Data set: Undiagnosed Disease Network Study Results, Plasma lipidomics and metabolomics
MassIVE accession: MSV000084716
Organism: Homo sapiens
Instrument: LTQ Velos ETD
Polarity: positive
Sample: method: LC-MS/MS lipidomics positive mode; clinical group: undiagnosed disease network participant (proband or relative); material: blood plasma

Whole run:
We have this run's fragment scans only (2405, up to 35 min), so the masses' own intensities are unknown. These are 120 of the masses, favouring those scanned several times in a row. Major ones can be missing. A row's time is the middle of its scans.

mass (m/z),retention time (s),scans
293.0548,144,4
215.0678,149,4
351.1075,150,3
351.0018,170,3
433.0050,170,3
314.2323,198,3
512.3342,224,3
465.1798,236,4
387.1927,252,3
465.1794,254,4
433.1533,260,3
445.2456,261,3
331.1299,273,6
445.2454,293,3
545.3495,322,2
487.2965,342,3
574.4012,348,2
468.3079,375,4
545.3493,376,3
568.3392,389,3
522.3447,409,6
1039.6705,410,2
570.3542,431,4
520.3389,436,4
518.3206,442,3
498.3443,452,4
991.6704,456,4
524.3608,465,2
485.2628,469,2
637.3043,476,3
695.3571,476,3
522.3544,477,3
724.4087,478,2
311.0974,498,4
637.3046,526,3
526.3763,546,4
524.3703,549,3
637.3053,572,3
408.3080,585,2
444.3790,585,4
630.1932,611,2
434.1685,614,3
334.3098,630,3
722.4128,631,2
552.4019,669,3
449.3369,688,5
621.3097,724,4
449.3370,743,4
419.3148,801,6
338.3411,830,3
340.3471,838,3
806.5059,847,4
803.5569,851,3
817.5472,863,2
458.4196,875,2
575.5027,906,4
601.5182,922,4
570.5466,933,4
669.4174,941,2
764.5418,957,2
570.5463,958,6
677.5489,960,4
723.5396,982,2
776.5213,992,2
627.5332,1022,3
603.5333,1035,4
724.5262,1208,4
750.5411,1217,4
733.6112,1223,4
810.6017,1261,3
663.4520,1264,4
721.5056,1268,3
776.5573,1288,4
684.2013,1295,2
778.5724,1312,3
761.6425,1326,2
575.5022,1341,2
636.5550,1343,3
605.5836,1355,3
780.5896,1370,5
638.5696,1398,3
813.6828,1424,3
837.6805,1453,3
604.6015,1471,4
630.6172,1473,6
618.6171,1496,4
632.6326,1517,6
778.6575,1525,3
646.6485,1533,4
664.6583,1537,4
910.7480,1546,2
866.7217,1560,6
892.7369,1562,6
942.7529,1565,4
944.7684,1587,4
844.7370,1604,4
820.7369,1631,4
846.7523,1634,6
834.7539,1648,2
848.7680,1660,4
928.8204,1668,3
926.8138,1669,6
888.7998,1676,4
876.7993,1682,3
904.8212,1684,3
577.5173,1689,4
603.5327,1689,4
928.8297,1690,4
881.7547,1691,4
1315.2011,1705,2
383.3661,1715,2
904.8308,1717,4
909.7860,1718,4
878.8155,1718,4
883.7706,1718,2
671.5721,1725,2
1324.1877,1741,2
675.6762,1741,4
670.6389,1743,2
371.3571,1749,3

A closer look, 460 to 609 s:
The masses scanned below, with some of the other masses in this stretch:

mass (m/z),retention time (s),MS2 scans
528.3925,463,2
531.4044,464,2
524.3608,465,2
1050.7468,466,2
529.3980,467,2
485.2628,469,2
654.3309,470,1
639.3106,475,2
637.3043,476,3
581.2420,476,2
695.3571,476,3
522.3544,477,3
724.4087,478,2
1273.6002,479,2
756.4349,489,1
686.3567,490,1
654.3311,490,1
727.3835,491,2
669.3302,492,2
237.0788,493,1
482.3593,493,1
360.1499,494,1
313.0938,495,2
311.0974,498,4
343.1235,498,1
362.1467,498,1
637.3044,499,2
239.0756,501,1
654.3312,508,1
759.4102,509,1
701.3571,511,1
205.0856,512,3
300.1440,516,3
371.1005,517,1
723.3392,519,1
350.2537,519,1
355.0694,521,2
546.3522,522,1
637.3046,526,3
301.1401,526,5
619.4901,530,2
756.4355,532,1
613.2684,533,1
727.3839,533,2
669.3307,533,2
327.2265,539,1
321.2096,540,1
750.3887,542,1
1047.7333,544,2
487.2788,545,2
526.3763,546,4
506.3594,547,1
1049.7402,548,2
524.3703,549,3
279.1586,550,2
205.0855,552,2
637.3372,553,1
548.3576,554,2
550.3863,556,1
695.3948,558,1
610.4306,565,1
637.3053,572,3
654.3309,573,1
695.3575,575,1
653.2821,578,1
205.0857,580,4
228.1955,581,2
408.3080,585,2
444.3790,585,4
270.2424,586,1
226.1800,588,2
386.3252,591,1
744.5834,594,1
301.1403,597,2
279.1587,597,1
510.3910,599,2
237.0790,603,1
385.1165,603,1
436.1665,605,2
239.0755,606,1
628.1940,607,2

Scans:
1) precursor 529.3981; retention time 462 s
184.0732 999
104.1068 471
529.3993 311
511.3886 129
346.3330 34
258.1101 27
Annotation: Precursor loses H2O to 511.3886. By mass alone: 104.1068 C5H14NO+. Candidate ion formulas, none certain: C25H58N2O7P+ 0.21.

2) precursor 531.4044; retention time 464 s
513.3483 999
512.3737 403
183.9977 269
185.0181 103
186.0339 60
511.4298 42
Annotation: Ion formula probably C33H55O5+. This scan alone may not settle the call. Much of the strong signal is not assigned to this ion.

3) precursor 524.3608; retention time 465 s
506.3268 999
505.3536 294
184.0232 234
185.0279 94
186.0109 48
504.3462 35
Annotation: Ion formula C26H53NO7P+; adduct and structure open. The selected precursor is its M+2 isotope peak.

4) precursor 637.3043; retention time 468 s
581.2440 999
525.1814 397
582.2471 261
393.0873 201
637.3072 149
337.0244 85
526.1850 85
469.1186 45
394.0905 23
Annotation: Ion formula probably C33H51O8P2+.
Ranked candidates for C33H50O8P2 [M+H]+: CC(C)(C)c1ccc(OP2(=O)OCC3(CO2)COP(=O)(Oc2ccc(C(C)(C)C)cc2C(C)(C)C)OC3)c(C(C)(C)C)c1 47% | not listed 53%
Assigned peaks: 637.3072 C33H51O8P2+ precursor | 581.2440 C29H43O8P2+ (loss of C4H8) | 525.1814 C25H35O8P2+ (loss of C8H16) | 469.1186 C21H27O8P2+ (loss of C12H24) | 393.0873 C15H23O8P2+ | 337.0244 C11H15O8P2+

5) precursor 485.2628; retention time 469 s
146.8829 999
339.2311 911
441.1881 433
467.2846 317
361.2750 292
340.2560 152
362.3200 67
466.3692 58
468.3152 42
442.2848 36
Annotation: Ion formula C23H43NaO7P+; adduct and structure open. This scan alone may not settle the call.

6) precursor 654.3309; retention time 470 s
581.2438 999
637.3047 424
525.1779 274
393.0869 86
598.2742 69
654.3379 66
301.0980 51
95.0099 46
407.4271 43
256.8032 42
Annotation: Ion formula probably C33H54NO8P2+.
Ranked candidates for C33H50O8P2 [M+NH4]+: CC(C)(C)c1ccc(OP2(=O)OCC3(CO2)COP(=O)(Oc2ccc(C(C)(C)C)cc2C(C)(C)C)OC3)c(C(C)(C)C)c1 33% | not listed 67%
Assigned peaks: 654.3379 C33H54NO8P2+ precursor | 637.3047 C33H51O8P2+ (loss of NH3) | 581.2438 C29H43O8P2+ (loss of C4H11N) | 393.0869 C15H23O8P2+ | 301.0980 C17H18O3P+

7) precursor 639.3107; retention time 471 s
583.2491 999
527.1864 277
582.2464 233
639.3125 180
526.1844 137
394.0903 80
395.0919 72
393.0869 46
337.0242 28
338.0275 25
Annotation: Precursor loses C4H8 to 583.2491. Candidate ion formulas, none certain: C31H47N2O12+ 0.10.

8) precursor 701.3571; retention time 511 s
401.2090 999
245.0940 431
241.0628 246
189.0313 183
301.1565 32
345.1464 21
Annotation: Ion formula probably C35H59O10P2+.
Assigned peaks: 401.2090 C20H34O6P+ | 245.0940 C11H18O4P+ | 241.0628 C11H14O4P+ | 189.0313 C7H10O4P+

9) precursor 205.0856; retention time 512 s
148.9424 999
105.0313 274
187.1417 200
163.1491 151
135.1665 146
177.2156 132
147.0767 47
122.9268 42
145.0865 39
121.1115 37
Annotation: Ion formula probably C12H13O3+. This scan alone may not settle the call. Much of the strong signal is not assigned to this ion.

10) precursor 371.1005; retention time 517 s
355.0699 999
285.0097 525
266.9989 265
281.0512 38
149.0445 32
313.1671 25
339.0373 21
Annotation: Likely siloxane background ion.

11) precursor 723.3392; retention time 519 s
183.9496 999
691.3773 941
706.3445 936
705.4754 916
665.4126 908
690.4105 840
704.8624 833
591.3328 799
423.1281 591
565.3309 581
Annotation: Ion formula probably C35H58NaO10P2+. This ion alone may not settle the call.

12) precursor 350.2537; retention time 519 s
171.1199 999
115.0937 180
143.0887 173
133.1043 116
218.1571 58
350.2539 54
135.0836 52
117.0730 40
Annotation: Candidate ion formulas, none certain: C18H40NOS2+ 0.70. The first would be C18H39NOS2 as [M+H]+. If C18H40NOS2+: assigned ions: 218.1571 C11H24NOS+, 171.1199 C10H19S+, 143.0887 C8H15S+, 135.0836 C6H15OS+, 133.1043 C7H17S+, 117.0730 C6H13S+.

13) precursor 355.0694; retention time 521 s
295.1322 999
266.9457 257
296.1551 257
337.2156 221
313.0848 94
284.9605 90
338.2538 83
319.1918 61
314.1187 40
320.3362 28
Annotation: Likely siloxane background ion. This scan alone may not settle the call.

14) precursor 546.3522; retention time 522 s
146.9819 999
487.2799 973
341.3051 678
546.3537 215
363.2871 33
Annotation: Likely the lipid LPC 18:0 (C26H54NO7P, [M+Na]+).
Assigned peaks: 546.3537 C26H54NNaO7P+ precursor | 487.2799 C23H45NaO7P+ (loss of C3H9N) | 341.3051 C21H41O3+ | 146.9819 C2H5NaO4P+

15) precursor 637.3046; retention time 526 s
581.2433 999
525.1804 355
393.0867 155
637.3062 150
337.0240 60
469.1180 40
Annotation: Precursor loses C4H8 to 581.2433. Candidate ion formulas, none certain: C29H49O15+ 0.84; C27H50NaO15+ 0.08. The first would be C29H48O15 as [M+H]+. If C29H49O15+: fragment formulas: 581.2433 C25H41O15+, 525.1804 C21H33O15+, 469.1180 C17H25O15+, 393.0867 C11H21O15+.

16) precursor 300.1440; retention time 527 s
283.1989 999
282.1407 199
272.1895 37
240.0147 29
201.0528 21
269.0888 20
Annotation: Ion formula probably C15H18N5O2+. This scan alone may not settle the call. Much of the strong signal is not assigned to this ion.

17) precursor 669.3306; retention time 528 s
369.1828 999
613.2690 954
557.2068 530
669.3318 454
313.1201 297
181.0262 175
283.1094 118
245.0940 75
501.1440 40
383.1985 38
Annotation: Precursor loses C4H8 to 613.2690. Candidate ion formulas, none certain: C34H55O9P2+ 0.19.

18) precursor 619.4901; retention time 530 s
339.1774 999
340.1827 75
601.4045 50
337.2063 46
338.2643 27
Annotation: Ion formula probably C36H68NaO6+. This scan alone may not settle the call.
Assigned peaks: 339.1774 C16H28NaO6+

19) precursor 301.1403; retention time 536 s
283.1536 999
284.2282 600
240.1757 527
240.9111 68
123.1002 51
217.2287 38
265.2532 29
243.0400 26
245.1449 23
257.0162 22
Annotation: Ion formula probably C16H22NaO4+. This scan alone may not settle the call. Much of the strong signal is not assigned to this ion.

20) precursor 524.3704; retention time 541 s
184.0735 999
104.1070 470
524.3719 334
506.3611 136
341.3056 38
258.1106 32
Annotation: LPC 18:0, C26H54NO7P, [M+H]+; lysophosphatidylcholine by its class-specific fragments. Branching and the place of the chain on the backbone are not determined.
Assigned peaks: 524.3719 C26H55NO7P+ precursor | 506.3611 C26H53NO6P+ (loss of H2O) | 184.0735 C5H15NO4P+ | 104.1070 C5H14NO+

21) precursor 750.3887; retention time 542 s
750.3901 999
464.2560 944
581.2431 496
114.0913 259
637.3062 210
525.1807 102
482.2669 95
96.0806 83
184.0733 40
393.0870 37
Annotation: By mass alone: 114.0913 C6H12NO+, 96.0806 C6H10N+. Candidate ion formulas, none certain: C48H52N3O5+ 0.09.

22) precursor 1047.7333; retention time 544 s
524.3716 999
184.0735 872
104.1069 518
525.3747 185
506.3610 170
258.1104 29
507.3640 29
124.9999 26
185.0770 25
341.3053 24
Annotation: Comes out with scan 20, and the two masses fit one molecule, C26H54NO7P, as [M+H]+ there and [2M+H]+ here. The ion is then C52H109N2O14P2+.
Assigned peaks: 184.0735 C5H15NO4P+ | 104.1069 C5H14NO+

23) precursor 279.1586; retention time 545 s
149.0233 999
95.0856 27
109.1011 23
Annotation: Tentatively Dibutyl phthalate, CCCCOC(=O)c1ccccc1C(=O)OCCCC or a related isomer (C16H22O4, [M+H]+).
Assigned peaks: 149.0233 C8H5O3+ (loss of C8H18O)

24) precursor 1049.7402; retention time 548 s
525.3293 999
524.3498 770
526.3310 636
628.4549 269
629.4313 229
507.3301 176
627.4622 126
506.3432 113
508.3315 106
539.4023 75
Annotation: Ion formula probably C52H109N2O14P2+. The selected precursor is its M+2 isotope peak.

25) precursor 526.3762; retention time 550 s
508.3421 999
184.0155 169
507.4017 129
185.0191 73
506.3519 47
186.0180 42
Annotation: Ion formula probably C26H55NO7P+. The selected precursor is its M+2 isotope peak.

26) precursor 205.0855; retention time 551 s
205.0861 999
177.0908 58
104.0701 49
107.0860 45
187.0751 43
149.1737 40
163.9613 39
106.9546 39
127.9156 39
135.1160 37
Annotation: Ion formula C12H13O3+; adduct and structure open.

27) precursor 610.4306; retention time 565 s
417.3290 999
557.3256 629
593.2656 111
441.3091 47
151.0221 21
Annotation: Ion formula C34H60NO8+; adduct and structure open. This scan alone may not settle the call.

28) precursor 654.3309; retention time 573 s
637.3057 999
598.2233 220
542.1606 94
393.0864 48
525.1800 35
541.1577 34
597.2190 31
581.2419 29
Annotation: Ion formula probably C33H54NO8P2+. The call may need more than this one scan.
Ranked candidates for C33H50O8P2 [M+NH4]+: CC(C)(C)c1ccc(OP2(=O)OCC3(CO2)COP(=O)(Oc2ccc(C(C)(C)C)cc2C(C)(C)C)OC3)c(C(C)(C)C)c1 34% | not listed 66%
Assigned peaks: 637.3057 C33H51O8P2+ (loss of NH3) | 393.0864 C15H23O8P2+

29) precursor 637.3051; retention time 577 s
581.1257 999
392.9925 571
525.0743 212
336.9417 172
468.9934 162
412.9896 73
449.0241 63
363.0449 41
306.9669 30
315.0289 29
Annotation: Ion formula probably C33H51O8P2+. This scan alone may not settle the call.

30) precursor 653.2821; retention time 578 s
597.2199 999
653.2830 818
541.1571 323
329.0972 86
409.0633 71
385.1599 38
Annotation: Precursor loses C4H8 to 597.2199. Candidate ion formulas, none certain: C36H40F3N2O6+ 0.47.

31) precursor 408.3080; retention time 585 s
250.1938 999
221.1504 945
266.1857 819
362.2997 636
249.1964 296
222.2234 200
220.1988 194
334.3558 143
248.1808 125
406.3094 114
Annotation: Ion formula probably C22H43NNaO4+. This ion alone may not settle the call.

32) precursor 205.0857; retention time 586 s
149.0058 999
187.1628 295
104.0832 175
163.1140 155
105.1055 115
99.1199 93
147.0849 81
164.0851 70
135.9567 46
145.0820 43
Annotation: Ion formula probably C12H13O3+. This scan alone may not settle the call. Much of the strong signal is not assigned to this ion.

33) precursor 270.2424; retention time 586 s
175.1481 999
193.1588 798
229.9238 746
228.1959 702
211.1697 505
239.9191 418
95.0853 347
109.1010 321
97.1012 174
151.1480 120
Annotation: Ion formula probably C16H32NO2+. This scan alone may not settle the call.
Assigned peaks: 228.1959 C13H26NO2+ (loss of C3H6) | 211.1697 C13H23O2+ (loss of C3H9N) | 193.1588 C13H21O+ | 175.1481 C13H19+ | 151.1480 C11H19+ (loss of C5H13NO2) | 109.1010 C8H13+ (loss of C8H19NO2) | 97.1012 C7H13+ (loss of C9H19NO2) | 95.0853 C7H11+ (loss of C9H21NO2)

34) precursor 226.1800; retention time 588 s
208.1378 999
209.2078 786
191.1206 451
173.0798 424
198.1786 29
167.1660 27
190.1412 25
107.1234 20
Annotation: Ion formula C13H24NO2+; adduct and structure open. This scan alone may not settle the call. Much of the strong signal is not assigned to this ion.

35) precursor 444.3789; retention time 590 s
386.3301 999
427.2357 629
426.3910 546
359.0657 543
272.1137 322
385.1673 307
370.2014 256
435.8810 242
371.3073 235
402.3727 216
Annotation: Likely siloxane background ion. This scan alone may not settle the call.

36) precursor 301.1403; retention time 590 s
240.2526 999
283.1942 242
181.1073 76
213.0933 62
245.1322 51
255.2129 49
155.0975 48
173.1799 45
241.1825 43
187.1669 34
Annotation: Ion formula C16H22NaO4+; adduct and structure open. This ion alone may not settle the call.

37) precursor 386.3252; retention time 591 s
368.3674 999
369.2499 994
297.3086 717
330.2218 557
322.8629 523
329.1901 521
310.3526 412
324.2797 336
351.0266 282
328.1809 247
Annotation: Ion formula probably C22H44NO4+. This scan alone may not settle the call.

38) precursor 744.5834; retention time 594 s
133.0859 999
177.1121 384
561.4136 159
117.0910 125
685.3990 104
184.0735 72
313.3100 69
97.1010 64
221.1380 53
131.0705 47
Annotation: Ion C38H82NO12+, likely [M+NH4]+ of C38H78O12; structure open.
Ranked candidates for C38H78O12 [M+NH4]+: CCCCCCCCCCCCCCCCOCCOCCOCCOCCOCCOCCOCCOCCOCCOCCOCCO 48% | not listed 52%
Assigned peaks: 313.3100 C20H41O2+ | 221.1380 C10H21O5+ | 177.1121 C8H17O4+ | 133.0859 C6H13O3+ | 131.0705 C6H11O3+ | 117.0910 C6H13O2+ | 97.1010 C7H13+

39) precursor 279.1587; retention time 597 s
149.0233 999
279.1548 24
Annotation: Tentatively Dibutyl phthalate, CCCCOC(=O)c1ccccc1C(=O)OCCCC or a related isomer (C16H22O4, [M+H]+).
Assigned peaks: 149.0233 C8H5O3+ (loss of C8H18O)

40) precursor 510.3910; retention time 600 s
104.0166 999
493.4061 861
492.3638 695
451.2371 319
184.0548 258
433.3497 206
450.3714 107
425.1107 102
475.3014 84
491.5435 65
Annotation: Ion formula probably C26H57NO6P+. Much of the strong signal is not assigned to this ion.

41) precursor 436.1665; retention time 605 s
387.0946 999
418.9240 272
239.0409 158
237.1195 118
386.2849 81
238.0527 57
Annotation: Ion formula probably C24H23FN3O4+. This scan alone may not settle the call. Much of the strong signal is not assigned to this ion.

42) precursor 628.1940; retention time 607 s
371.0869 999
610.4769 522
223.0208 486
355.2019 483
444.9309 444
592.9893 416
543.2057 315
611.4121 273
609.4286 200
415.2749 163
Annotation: Likely siloxane background ion. This scan alone may not settle the call.

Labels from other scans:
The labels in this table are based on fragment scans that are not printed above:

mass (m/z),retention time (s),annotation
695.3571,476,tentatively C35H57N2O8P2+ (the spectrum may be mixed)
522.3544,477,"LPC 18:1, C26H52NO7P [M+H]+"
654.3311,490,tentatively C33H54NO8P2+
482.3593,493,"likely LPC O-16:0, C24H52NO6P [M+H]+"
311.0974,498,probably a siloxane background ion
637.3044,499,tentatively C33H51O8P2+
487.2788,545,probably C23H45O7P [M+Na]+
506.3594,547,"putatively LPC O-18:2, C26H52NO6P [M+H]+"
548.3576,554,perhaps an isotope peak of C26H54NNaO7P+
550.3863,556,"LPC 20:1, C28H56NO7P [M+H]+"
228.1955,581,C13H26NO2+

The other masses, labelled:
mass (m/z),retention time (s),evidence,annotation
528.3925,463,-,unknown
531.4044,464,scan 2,tentatively C33H55O5+ (the spectrum may be mixed)
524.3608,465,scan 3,perhaps an isotope peak of C26H53NO7P+
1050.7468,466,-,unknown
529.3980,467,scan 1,unknown
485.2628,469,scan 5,probably C23H43NaO7P+
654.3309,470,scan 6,tentatively C33H54NO8P2+
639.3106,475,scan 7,unknown
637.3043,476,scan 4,tentatively C33H51O8P2+
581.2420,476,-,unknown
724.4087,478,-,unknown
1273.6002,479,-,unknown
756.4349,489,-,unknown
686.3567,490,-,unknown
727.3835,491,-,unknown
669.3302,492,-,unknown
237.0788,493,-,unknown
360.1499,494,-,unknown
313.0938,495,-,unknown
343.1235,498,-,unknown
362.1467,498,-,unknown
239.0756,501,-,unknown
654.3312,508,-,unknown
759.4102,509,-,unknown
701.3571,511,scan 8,tentatively C35H59O10P2+
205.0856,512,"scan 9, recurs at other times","tentatively C12H13O3+ (the spectrum may be mixed) (perhaps background, or a peak's tail)"
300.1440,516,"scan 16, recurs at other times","tentatively C15H18N5O2+ (the spectrum may be mixed) (perhaps background, or a peak's tail)"
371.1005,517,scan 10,probably a siloxane background ion
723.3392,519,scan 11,tentatively C35H58NaO10P2+
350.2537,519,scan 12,unknown
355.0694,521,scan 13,probably a siloxane background ion
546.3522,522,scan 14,"likely LPC 18:0, C26H54NO7P [M+Na]+"
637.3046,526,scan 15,unknown
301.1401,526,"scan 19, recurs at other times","tentatively C16H22NaO4+ (the spectrum may be mixed) (perhaps background, or a peak's tail)"
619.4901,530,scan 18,tentatively C36H68NaO6+
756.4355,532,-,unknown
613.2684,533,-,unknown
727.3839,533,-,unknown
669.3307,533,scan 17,unknown
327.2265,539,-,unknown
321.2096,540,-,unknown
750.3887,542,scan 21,unknown
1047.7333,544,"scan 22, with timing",probably [2M+H]+ of the molecule that gives 524.3703 (LPC 18:0)
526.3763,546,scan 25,perhaps an isotope peak of C26H55NO7P+
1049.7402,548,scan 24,perhaps an isotope peak of C52H109N2O14P2+
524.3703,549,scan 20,"LPC 18:0, C26H54NO7P [M+H]+"
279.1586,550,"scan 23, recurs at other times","tentatively Dibutyl phthalate or an isomer, C16H22O4 [M+H]+, usually a lab contaminant (perhaps background, or a peak's tail)"
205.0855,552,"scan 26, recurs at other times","probably C12H13O3+ (perhaps background, or a peak's tail)"
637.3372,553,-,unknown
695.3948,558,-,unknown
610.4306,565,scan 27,probably C34H60NO8+
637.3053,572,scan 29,tentatively C33H51O8P2+
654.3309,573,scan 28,tentatively C33H54NO8P2+
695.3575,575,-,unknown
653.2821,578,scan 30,unknown
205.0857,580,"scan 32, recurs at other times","tentatively C12H13O3+ (the spectrum may be mixed) (perhaps background, or a peak's tail)"
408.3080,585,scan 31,tentatively C22H43NNaO4+
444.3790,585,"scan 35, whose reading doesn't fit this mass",unknown
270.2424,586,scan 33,tentatively C16H32NO2+
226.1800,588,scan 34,probably C13H24NO2+ (the spectrum may be mixed)
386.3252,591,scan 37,tentatively C22H44NO4+
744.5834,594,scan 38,probably C38H78O12 [M+NH4]+
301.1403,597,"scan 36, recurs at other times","probably C16H22NaO4+ (perhaps background, or a peak's tail)"
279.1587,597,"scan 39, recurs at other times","tentatively Dibutyl phthalate or an isomer, C16H22O4 [M+H]+, usually a lab contaminant (perhaps background, or a peak's tail)"
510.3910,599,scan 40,tentatively C26H57NO6P+ (the spectrum may be mixed)
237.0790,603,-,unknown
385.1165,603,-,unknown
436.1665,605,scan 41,tentatively C24H23FN3O4+ (the spectrum may be mixed)
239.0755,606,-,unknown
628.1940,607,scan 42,probably a siloxane background ion

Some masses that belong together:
- At 549 s, 2 masses probably come from one molecule, LPC 18:0 (C26H54NO7P): 524.3703 [M+H]+ and 1047.7333 [2M+H]+.